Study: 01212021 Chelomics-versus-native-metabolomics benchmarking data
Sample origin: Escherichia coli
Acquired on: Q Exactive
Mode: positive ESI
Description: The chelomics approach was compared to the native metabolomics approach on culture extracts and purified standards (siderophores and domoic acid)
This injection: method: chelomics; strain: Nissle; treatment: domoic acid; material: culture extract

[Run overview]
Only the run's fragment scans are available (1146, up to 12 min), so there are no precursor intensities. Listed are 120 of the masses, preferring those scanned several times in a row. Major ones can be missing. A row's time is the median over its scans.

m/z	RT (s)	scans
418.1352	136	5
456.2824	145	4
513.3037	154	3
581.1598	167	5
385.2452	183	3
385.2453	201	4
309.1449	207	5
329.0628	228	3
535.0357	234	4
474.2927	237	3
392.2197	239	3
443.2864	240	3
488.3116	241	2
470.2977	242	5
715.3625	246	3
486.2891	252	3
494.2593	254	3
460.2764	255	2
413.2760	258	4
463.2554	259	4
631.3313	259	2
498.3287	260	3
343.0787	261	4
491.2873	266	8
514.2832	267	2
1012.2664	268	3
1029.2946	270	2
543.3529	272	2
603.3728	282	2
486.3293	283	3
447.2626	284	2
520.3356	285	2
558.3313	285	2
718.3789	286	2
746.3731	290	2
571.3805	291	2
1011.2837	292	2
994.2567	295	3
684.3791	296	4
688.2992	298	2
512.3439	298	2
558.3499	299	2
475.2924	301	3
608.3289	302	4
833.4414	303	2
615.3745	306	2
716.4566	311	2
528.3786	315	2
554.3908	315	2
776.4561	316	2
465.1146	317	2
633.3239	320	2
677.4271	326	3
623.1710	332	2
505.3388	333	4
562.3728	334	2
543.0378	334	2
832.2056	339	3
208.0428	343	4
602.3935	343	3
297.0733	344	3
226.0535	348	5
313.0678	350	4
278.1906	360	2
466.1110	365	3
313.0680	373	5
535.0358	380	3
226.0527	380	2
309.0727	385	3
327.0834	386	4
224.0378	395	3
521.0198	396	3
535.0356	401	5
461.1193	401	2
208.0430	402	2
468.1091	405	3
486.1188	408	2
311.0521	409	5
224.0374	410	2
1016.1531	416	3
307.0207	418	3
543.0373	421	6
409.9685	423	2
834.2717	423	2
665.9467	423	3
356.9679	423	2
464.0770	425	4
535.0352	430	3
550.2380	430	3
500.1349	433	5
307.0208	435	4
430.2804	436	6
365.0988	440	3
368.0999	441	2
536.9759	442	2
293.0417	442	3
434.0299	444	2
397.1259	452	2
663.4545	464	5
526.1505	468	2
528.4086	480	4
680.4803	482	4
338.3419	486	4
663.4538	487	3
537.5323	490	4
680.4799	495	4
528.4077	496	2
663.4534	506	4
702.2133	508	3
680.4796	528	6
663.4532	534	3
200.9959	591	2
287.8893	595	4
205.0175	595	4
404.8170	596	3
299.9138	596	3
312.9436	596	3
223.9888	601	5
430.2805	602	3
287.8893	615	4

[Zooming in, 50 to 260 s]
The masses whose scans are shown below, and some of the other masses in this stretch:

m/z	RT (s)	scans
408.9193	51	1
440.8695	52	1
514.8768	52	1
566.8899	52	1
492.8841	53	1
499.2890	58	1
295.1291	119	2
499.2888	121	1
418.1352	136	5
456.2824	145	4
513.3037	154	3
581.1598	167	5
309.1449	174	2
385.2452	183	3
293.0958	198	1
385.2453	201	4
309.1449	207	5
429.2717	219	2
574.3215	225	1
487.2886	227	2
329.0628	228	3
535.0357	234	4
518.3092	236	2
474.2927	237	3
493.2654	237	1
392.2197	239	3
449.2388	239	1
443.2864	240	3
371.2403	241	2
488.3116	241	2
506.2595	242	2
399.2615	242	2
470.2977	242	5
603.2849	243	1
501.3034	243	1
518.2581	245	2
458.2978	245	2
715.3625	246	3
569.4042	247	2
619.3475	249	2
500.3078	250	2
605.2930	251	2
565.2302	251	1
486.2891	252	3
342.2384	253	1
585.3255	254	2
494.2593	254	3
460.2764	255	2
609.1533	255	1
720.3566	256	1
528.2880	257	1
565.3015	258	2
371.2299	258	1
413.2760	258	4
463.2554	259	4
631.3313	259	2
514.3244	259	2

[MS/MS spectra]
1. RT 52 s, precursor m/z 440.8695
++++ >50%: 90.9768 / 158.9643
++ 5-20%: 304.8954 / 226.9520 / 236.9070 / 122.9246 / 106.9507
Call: Reads as inorganic or metal-containing ion. (p = 0.80)

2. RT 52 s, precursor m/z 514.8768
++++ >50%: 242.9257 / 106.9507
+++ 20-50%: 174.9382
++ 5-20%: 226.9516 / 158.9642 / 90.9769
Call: Reads as inorganic or metal-containing ion. (p = 0.80)

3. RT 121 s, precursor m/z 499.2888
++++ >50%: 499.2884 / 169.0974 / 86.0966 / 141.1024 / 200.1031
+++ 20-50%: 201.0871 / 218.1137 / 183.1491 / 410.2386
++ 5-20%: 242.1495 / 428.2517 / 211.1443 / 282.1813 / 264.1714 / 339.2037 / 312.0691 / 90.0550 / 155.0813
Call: Ion C22H39N6O7+, likely [M+H]+ of C22H38N6O7; structure open. (p = 0.87).
Chance of each structure for C22H38N6O7 [M+H]+: CC(C)CC(NC(=O)C1CCCN1C(=O)C(C)N)C(=O)NC(CCC(N)=O)C(=O)NC(C)C(=O)O (in silico): 0.13; none of these: 0.87
Assigned peaks: 499.2884 = C22H39N6O7+ precursor; 428.2517 = C19H34N5O6+ (C3H5NO lost); 410.2386 = C19H32N5O5+ (C3H7NO2 lost); 339.2037 = C16H27N4O4+ (C6H12N2O3 lost); 312.0691 = C11H12N4O7+•; 282.1813 = C14H24N3O3+; 264.1714 = C14H22N3O2+; 242.1495 = C11H20N3O3+; 218.1137 = C8H16N3O4+; 211.1443 = C11H19N2O2+; 201.0871 = C8H13N2O4+; 200.1031 = C8H14N3O3+; 183.1491 = C10H19N2O+; 169.0974 = C8H13N2O2+; 155.0813 = C7H11N2O2+; 141.1024 = C7H13N2O+; 90.0550 = C3H8NO2+; 86.0966 = C5H12N+

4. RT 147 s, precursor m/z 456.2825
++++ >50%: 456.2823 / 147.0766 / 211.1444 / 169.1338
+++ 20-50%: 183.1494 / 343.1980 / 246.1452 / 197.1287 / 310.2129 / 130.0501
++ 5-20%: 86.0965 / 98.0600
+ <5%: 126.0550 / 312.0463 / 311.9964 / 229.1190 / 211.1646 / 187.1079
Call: Ion C21H38N5O6+, likely [M+H]+ of C21H37N5O6; structure open. (p = 1.00). Class: Polypeptides.
Chance of each structure for C21H37N5O6 [M+H]+: CCC(C)C(N)C(=O)N1CCCC1C(=O)NC(C(=O)NC(CCC(N)=O)C(=O)O)C(C)C (in silico): 0.06; CC(C)CC(N)C(=O)N1CCCC1C(=O)NC(C(=O)NC(CCC(N)=O)C(=O)O)C(C)C (in silico): 0.06; none of these: 0.88
Assigned peaks: 456.2823 = C21H38N5O6+ precursor; 343.1980 = C15H27N4O5+ (C6H11NO lost); 310.2129 = C16H28N3O3+ (C5H10N2O3 lost); 246.1452 = C10H20N3O4+; 229.1190 = C10H17N2O4+; 211.1444 = C11H19N2O2+; 197.1287 = C10H17N2O2+; 183.1494 = C10H19N2O+; 169.1338 = C9H17N2O+; 147.0766 = C5H11N2O3+; 130.0501 = C5H8NO3+; 126.0550 = C6H8NO2+; 98.0600 = C5H8NO+; 86.0965 = C5H12N+

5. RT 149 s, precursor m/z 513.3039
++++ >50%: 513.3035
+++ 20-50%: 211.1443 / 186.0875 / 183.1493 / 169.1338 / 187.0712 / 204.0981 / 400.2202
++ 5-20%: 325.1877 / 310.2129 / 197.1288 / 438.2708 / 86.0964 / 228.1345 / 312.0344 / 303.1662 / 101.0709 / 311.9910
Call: Ion C23H41N6O7+, likely [M+H]+ of C23H40N6O7; structure open. (p = 0.99). Class: Polypeptides.
Assigned peaks: 513.3035 = C23H41N6O7+ precursor; 438.2708 = C21H36N5O5+ (C2H5NO2 lost); 400.2202 = C17H30N5O6+ (C6H11NO lost); 325.1877 = C15H25N4O4+ (C8H16N2O3 lost); 310.2129 = C16H28N3O3+; 303.1662 = C12H23N4O5+; 228.1345 = C10H18N3O3+; 211.1443 = C11H19N2O2+; 204.0981 = C7H14N3O4+; 197.1288 = C10H17N2O2+; 187.0712 = C7H11N2O4+; 186.0875 = C7H12N3O3+; 183.1493 = C10H19N2O+; 169.1338 = C9H17N2O+; 101.0709 = C4H9N2O+; 86.0964 = C5H12N+

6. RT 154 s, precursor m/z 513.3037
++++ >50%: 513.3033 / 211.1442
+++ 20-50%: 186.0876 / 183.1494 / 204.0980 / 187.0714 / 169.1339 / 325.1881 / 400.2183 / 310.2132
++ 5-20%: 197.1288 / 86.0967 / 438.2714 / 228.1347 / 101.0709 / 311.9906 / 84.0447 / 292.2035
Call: Ion C23H41N6O7+, likely [M+H]+ of C23H40N6O7; structure open. (p = 1.00).
Assigned peaks: 513.3033 = C23H41N6O7+ precursor; 438.2714 = C21H36N5O5+ (C2H5NO2 lost); 400.2183 = C17H30N5O6+ (C6H11NO lost); 325.1881 = C15H25N4O4+ (C8H16N2O3 lost); 310.2132 = C16H28N3O3+; 228.1347 = C10H18N3O3+; 211.1442 = C11H19N2O2+; 204.0980 = C7H14N3O4+; 197.1288 = C10H17N2O2+; 187.0714 = C7H11N2O4+; 186.0876 = C7H12N3O3+; 183.1494 = C10H19N2O+; 169.1339 = C9H17N2O+; 101.0709 = C4H9N2O+; 86.0967 = C5H12N+; 84.0447 = C4H6NO+

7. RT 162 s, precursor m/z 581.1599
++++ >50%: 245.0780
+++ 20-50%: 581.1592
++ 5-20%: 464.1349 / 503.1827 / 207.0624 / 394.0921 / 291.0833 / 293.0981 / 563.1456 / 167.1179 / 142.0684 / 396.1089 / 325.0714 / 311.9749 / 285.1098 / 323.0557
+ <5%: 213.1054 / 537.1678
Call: Best formula C22H25FN8O8S as [M+H]+; not identified further.
Assigned peaks: 581.1592 = C22H26FN8O8S+ precursor; 563.1456 = C22H24FN8O7S+ (H2O lost); 537.1678 = C21H26FN8O6S+ (CO2 lost); 503.1827 = C21H24FN8O6+ (CH2O2S lost); 207.0624 = C7H7N6O2+; 167.1179 = C9H15N2O+; 142.0684 = C7H12NS+

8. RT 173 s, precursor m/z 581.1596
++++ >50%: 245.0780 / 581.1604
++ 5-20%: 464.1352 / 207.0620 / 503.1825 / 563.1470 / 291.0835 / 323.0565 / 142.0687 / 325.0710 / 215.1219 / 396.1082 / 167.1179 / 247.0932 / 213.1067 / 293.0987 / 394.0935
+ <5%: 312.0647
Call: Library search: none. Candidate ion formulas, none certain: C29H29N2O9S+ 0.42.

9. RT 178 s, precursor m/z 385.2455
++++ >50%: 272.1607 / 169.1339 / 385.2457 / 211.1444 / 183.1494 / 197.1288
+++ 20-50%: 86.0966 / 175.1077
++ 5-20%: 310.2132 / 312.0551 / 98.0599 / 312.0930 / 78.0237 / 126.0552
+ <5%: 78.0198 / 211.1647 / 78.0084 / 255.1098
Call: Ion C18H33N4O5+, likely [M+H]+ of C18H32N4O5; structure open. (p = 1.00).
Chance of each structure for C18H32N4O5 [M+H]+: CCC(C)C(N)C(=O)N1CCCC1C(=O)NC(C(=O)NCC(=O)O)C(C)C (in silico): 0.07; CC(C)CC(N)C(=O)N1CCCC1C(=O)NC(C(=O)NCC(=O)O)C(C)C (in silico): 0.04; none of these: 0.89
Assigned peaks: 385.2457 = C18H33N4O5+ precursor; 310.2132 = C16H28N3O3+ (C2H5NO2 lost); 272.1607 = C12H22N3O4+ (C6H11NO lost); 211.1444 = C11H19N2O2+ (C7H14N2O3 lost); 197.1288 = C10H17N2O2+ (C8H16N2O3 lost); 183.1494 = C10H19N2O+; 175.1077 = C7H15N2O3+; 169.1339 = C9H17N2O+; 126.0552 = C6H8NO2+; 98.0599 = C5H8NO+; 86.0966 = C5H12N+

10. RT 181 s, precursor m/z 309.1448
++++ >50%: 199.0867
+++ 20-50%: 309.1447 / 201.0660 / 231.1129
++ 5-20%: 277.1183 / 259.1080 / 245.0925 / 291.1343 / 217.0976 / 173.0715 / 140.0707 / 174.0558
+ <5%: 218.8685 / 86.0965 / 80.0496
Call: Ion C15H21N2O5+, likely [M+H]+ of C15H20N2O5; structure open. (p = 0.97).
Assigned peaks: 309.1447 = C15H21N2O5+ precursor; 291.1343 = C15H19N2O4+ (H2O lost); 277.1183 = C14H17N2O4+ (CH4O lost); 259.1080 = C14H15N2O3+; 245.0925 = C13H13N2O3+; 231.1129 = C13H15N2O2+ (C2H6O3 lost); 217.0976 = C12H13N2O2+ (C3H8O3 lost); 199.0867 = C12H11N2O+; 174.0558 = C10H8NO2+ (C5H13NO3 lost); 173.0715 = C10H9N2O+ (C5H12O4 lost); 140.0707 = C7H10NO2+ (C8H11NO3 lost); 86.0965 = C5H12N+

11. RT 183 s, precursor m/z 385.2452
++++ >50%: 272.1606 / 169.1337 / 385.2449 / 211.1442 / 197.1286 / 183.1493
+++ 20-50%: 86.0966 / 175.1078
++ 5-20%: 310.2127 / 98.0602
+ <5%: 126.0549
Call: Ion C18H33N4O5+, likely [M+H]+ of C18H32N4O5; structure open. (p = 1.00).
Chance of each structure for C18H32N4O5 [M+H]+: CCC(C)C(N)C(=O)N1CCCC1C(=O)NC(C(=O)NCC(=O)O)C(C)C (in silico): 0.07; CC(C)CC(N)C(=O)N1CCCC1C(=O)NC(C(=O)NCC(=O)O)C(C)C (in silico): 0.04; none of these: 0.89
Assigned peaks: 385.2449 = C18H33N4O5+ precursor; 310.2127 = C16H28N3O3+ (C2H5NO2 lost); 272.1606 = C12H22N3O4+ (C6H11NO lost); 211.1442 = C11H19N2O2+ (C7H14N2O3 lost); 197.1286 = C10H17N2O2+ (C8H16N2O3 lost); 183.1493 = C10H19N2O+; 175.1078 = C7H15N2O3+; 169.1337 = C9H17N2O+; 98.0602 = C5H8NO+; 86.0966 = C5H12N+

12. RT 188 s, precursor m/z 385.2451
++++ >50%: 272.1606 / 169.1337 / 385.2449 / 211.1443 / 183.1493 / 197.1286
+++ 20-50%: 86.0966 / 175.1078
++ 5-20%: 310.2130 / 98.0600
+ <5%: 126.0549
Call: Ion C18H33N4O5+, likely [M+H]+ of C18H32N4O5; structure open. (p = 1.00). Class: Polypeptides.
Chance of each structure for C18H32N4O5 [M+H]+: CCC(C)C(N)C(=O)N1CCCC1C(=O)NC(C(=O)NCC(=O)O)C(C)C (in silico): 0.07; CC(C)CC(N)C(=O)N1CCCC1C(=O)NC(C(=O)NCC(=O)O)C(C)C (in silico): 0.04; none of these: 0.89
Assigned peaks: 385.2449 = C18H33N4O5+ precursor; 310.2130 = C16H28N3O3+ (C2H5NO2 lost); 272.1606 = C12H22N3O4+ (C6H11NO lost); 211.1443 = C11H19N2O2+ (C7H14N2O3 lost); 197.1286 = C10H17N2O2+ (C8H16N2O3 lost); 183.1493 = C10H19N2O+; 175.1078 = C7H15N2O3+; 169.1337 = C9H17N2O+; 126.0549 = C6H8NO2+; 98.0600 = C5H8NO+; 86.0966 = C5H12N+

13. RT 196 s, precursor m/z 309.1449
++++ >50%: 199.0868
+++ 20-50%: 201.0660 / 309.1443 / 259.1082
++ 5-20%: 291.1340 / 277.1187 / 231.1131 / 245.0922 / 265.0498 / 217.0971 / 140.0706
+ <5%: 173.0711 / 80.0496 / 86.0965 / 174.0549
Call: Ion C15H21N2O5+, likely [M+H]+ of C15H20N2O5; structure open. (p = 0.97).
Assigned peaks: 309.1443 = C15H21N2O5+ precursor; 291.1340 = C15H19N2O4+ (H2O lost); 277.1187 = C14H17N2O4+ (CH4O lost); 259.1082 = C14H15N2O3+; 245.0922 = C13H13N2O3+; 231.1131 = C13H15N2O2+ (C2H6O3 lost); 217.0971 = C12H13N2O2+ (C3H8O3 lost); 199.0868 = C12H11N2O+; 173.0711 = C10H9N2O+ (C5H12O4 lost); 140.0706 = C7H10NO2+ (C8H11NO3 lost)

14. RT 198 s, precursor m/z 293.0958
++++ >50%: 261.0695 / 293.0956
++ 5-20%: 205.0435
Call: Ion formula probably C14H17N2O3S+. (p = 0.78).
Chance of each structure for C14H16N2O3S [M+H]+: COC(=O)C(C)Sc1nccn1-c1cccc(OC)c1: 0.25; COC(=O)C(C)Sc1nccn1-c1ccc(OC)cc1: 0.04; none of these: 0.71
Assigned peaks: 293.0956 = C14H17N2O3S+ precursor; 261.0695 = C13H13N2O2S+ (CH4O lost); 205.0435 = C10H9N2OS+ (C4H8O2 lost)

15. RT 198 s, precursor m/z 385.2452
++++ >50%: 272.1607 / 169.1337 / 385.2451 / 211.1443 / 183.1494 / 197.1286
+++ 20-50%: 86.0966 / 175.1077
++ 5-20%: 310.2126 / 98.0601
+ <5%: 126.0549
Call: Ion C18H33N4O5+, likely [M+H]+ of C18H32N4O5; structure open. (p = 1.00). Class: Polypeptides.
Chance of each structure for C18H32N4O5 [M+H]+: CCC(C)C(N)C(=O)N1CCCC1C(=O)NC(C(=O)NCC(=O)O)C(C)C (in silico): 0.07; CC(C)CC(N)C(=O)N1CCCC1C(=O)NC(C(=O)NCC(=O)O)C(C)C (in silico): 0.04; none of these: 0.89
Assigned peaks: 385.2451 = C18H33N4O5+ precursor; 310.2126 = C16H28N3O3+ (C2H5NO2 lost); 272.1607 = C12H22N3O4+ (C6H11NO lost); 211.1443 = C11H19N2O2+ (C7H14N2O3 lost); 197.1286 = C10H17N2O2+ (C8H16N2O3 lost); 183.1494 = C10H19N2O+; 175.1077 = C7H15N2O3+; 169.1337 = C9H17N2O+; 126.0549 = C6H8NO2+; 98.0601 = C5H8NO+; 86.0966 = C5H12N+

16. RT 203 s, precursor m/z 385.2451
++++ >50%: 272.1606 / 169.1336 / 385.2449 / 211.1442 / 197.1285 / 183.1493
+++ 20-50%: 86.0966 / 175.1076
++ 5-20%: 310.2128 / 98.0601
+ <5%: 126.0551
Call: Ion C18H33N4O5+, likely [M+H]+ of C18H32N4O5; structure open. (p = 1.00). Class: Polypeptides.
Chance of each structure for C18H32N4O5 [M+H]+: CCC(C)C(N)C(=O)N1CCCC1C(=O)NC(C(=O)NCC(=O)O)C(C)C (in silico): 0.07; CC(C)CC(N)C(=O)N1CCCC1C(=O)NC(C(=O)NCC(=O)O)C(C)C (in silico): 0.04; none of these: 0.89
Assigned peaks: 385.2449 = C18H33N4O5+ precursor; 310.2128 = C16H28N3O3+ (C2H5NO2 lost); 272.1606 = C12H22N3O4+ (C6H11NO lost); 211.1442 = C11H19N2O2+ (C7H14N2O3 lost); 197.1285 = C10H17N2O2+ (C8H16N2O3 lost); 183.1493 = C10H19N2O+; 175.1076 = C7H15N2O3+; 169.1336 = C9H17N2O+; 126.0551 = C6H8NO2+; 98.0601 = C5H8NO+; 86.0966 = C5H12N+

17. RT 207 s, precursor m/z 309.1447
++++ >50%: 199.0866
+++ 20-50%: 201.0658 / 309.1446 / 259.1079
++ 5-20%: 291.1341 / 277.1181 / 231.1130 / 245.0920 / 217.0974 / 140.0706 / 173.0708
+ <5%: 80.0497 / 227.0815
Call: Ion C15H21N2O5+, likely [M+H]+ of C15H20N2O5; structure open. (p = 0.97).
Assigned peaks: 309.1446 = C15H21N2O5+ precursor; 291.1341 = C15H19N2O4+ (H2O lost); 277.1181 = C14H17N2O4+ (CH4O lost); 259.1079 = C14H15N2O3+; 245.0920 = C13H13N2O3+; 231.1130 = C13H15N2O2+ (C2H6O3 lost); 217.0974 = C12H13N2O2+ (C3H8O3 lost); 199.0866 = C12H11N2O+; 173.0708 = C10H9N2O+ (C5H12O4 lost); 140.0706 = C7H10NO2+ (C8H11NO3 lost); 80.0497 = C5H6N+

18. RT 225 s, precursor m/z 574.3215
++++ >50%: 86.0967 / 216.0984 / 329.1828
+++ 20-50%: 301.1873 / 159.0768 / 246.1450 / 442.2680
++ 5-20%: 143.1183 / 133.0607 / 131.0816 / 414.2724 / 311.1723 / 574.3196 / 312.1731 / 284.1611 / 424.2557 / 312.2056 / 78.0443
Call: Ion C24H44N7O9+, likely [M+H]+ of C24H43N7O9; structure open. (p = 0.76).
Assigned peaks: 574.3196 = C24H44N7O9+ precursor; 414.2724 = C19H36N5O5+ (C5H8N2O4 lost); 329.1828 = C14H25N4O5+; 311.1723 = C14H23N4O4+; 301.1873 = C13H25N4O4+; 246.1450 = C10H20N3O4+; 216.0984 = C8H14N3O4+; 159.0768 = C6H11N2O3+; 143.1183 = C7H15N2O+; 133.0607 = C4H9N2O3+; 131.0816 = C5H11N2O2+; 86.0967 = C5H12N+

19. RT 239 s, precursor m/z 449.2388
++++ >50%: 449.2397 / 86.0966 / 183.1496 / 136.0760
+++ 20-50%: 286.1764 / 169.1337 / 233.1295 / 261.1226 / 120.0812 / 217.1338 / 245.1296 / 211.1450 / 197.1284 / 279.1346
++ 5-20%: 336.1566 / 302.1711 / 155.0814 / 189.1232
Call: Tentatively CC(C)CC(NC(=O)C1CCCN1C(=O)C(N)Cc1ccc(O)cc1)C(=O)NCC(=O)O or a related isomer (C22H32N4O6, [M+H]+). (p = 0.52). Class: Polypeptides.
Chance of each structure for C22H32N4O6 [M+H]+: CC(C)CC(NC(=O)C1CCCN1C(=O)C(N)Cc1ccc(O)cc1)C(=O)NCC(=O)O: 0.19; none of these: 0.81
Assigned peaks: 449.2397 = C22H33N4O6+ precursor; 336.1566 = C16H22N3O5+ (C6H11NO lost); 302.1711 = C13H24N3O5+ (C9H9NO lost); 286.1764 = C13H24N3O4+ (C9H9NO2 lost); 279.1346 = C14H19N2O4+ (C8H14N2O2 lost); 261.1226 = C14H17N2O3+ (C8H16N2O3 lost); 245.1296 = C14H17N2O2+; 233.1295 = C13H17N2O2+; 217.1338 = C13H17N2O+; 211.1450 = C11H19N2O2+; 197.1284 = C10H17N2O2+; 189.1232 = C8H17N2O3+; 183.1496 = C10H19N2O+; 169.1337 = C9H17N2O+; 155.0814 = C7H11N2O2+; 136.0760 = C8H10NO+; 120.0812 = C8H10N+; 86.0966 = C5H12N+

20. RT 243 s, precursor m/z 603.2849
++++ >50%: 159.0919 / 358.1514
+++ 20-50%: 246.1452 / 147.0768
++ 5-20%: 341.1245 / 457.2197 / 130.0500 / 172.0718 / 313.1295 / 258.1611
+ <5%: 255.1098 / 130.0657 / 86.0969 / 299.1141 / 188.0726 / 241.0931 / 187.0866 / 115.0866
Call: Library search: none. Formula: undetermined. Low-mass fragments fit 172.0718 C6H10N3O3+, 159.0919 C10H11N2+, 147.0768 C5H11N2O3+, 130.0500 C5H8NO3+. Often a marker: 159.0919 (tryptophan immonium); isomers are possible.

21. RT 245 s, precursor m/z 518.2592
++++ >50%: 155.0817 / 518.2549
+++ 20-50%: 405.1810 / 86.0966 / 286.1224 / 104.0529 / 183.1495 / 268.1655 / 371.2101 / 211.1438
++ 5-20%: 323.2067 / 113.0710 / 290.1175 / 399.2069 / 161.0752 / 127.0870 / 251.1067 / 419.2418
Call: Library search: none. Formula: undetermined. Low-mass fragments fit 155.0817 C7H11N2O2+, 127.0870 C6H11N2O+, 113.0710 C5H9N2O+, 86.0966 C5H12N+. Often a marker: 86.0966 (leucine or isoleucine immonium); isomers are possible.

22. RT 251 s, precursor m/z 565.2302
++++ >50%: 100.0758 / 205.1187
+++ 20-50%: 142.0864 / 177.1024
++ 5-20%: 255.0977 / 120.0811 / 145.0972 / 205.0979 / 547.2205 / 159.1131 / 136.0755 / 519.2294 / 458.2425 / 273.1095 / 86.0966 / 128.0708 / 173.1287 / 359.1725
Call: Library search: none. Candidate ion formulas, none certain: C29H33N4O8+ 0.18. Precursor loses H2O to 547.2205. Low-mass fragments fit 173.1287 C8H17N2O2+, 159.1131 C7H15N2O2+, 145.0972 C6H13N2O2+, 142.0864 C7H12NO2+, 128.0708 C6H10NO2+, 120.0811 C8H10N+, 100.0758 C5H10NO+, 86.0966 C5H12N+. Often a marker: 120.0811 (phenylalanine immonium); isomers are possible.

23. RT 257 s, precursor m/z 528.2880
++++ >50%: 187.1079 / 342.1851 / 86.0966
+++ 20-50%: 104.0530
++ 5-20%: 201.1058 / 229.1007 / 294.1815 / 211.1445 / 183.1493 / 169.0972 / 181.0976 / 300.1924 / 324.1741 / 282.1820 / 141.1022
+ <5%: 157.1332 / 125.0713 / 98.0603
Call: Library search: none. Formula: undetermined. Low-mass fragments fit 169.0972 C8H13N2O2+, 141.1022 C7H13N2O+, 86.0966 C5H12N+. Often a marker: 86.0966 (leucine or isoleucine immonium); isomers are possible.

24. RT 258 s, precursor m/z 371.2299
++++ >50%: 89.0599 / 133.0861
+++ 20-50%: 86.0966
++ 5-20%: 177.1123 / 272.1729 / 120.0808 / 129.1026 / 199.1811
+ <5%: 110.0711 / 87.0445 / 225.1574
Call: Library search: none. Candidate ion formulas, none certain: C17H31N4O5+ 0.53. Top candidate: [M+H]+ of C17H30N4O5. Assuming C17H31N4O5+: peaks explained: 199.1811 C11H23N2O+, 129.1026 C6H13N2O+, 120.0808 C8H10N+, 110.0711 C5H8N3+, 86.0966 C5H12N+.

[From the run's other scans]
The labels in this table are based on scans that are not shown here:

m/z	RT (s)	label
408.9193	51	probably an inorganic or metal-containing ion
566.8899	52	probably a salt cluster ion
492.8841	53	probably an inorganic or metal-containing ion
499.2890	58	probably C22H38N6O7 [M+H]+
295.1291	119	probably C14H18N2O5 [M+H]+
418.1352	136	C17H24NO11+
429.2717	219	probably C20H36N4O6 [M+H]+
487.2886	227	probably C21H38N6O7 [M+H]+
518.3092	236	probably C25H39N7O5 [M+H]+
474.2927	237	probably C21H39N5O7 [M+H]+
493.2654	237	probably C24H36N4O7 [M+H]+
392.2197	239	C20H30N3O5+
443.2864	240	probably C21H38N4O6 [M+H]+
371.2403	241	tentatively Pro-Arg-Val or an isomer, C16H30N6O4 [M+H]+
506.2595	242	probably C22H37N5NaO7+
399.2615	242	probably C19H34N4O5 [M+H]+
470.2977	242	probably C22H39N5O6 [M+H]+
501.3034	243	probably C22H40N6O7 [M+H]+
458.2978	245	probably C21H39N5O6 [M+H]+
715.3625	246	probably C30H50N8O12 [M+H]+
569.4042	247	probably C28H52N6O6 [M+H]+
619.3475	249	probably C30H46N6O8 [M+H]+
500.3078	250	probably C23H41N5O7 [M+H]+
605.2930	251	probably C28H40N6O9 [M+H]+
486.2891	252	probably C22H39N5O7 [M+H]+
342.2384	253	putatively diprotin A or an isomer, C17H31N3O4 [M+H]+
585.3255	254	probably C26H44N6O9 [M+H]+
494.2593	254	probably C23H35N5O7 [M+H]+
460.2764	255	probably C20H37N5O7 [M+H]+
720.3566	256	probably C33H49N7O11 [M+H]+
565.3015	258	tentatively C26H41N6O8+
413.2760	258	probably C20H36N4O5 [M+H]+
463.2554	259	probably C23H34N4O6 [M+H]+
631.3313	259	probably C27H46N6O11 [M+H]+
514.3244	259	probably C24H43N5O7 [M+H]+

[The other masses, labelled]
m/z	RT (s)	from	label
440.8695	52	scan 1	probably an inorganic or metal-containing ion
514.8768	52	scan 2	probably an inorganic or metal-containing ion
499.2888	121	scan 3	probably C22H38N6O7 [M+H]+
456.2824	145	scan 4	probably C21H37N5O6 [M+H]+
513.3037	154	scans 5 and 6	probably C23H40N6O7 [M+H]+
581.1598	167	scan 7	probably C22H25FN8O8S [M+H]+
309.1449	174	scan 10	probably C15H20N2O5 [M+H]+
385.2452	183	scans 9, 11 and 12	probably C18H32N4O5 [M+H]+
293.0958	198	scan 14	tentatively C14H17N2O3S+
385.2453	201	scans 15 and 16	probably C18H32N4O5 [M+H]+
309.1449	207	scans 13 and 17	probably C15H20N2O5 [M+H]+
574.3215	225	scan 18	probably C24H43N7O9 [M+H]+
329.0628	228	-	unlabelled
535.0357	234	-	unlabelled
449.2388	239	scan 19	tentatively CC(C)CC(NC(=O)C1CCCN1C(=O)C(N)Cc1ccc(O)cc1)C(=O)NCC(=O)O or an isomer, C22H32N4O6 [M+H]+
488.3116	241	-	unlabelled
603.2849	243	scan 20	unlabelled
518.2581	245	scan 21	unlabelled
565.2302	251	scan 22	unlabelled
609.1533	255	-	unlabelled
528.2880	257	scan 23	unlabelled
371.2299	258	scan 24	unlabelled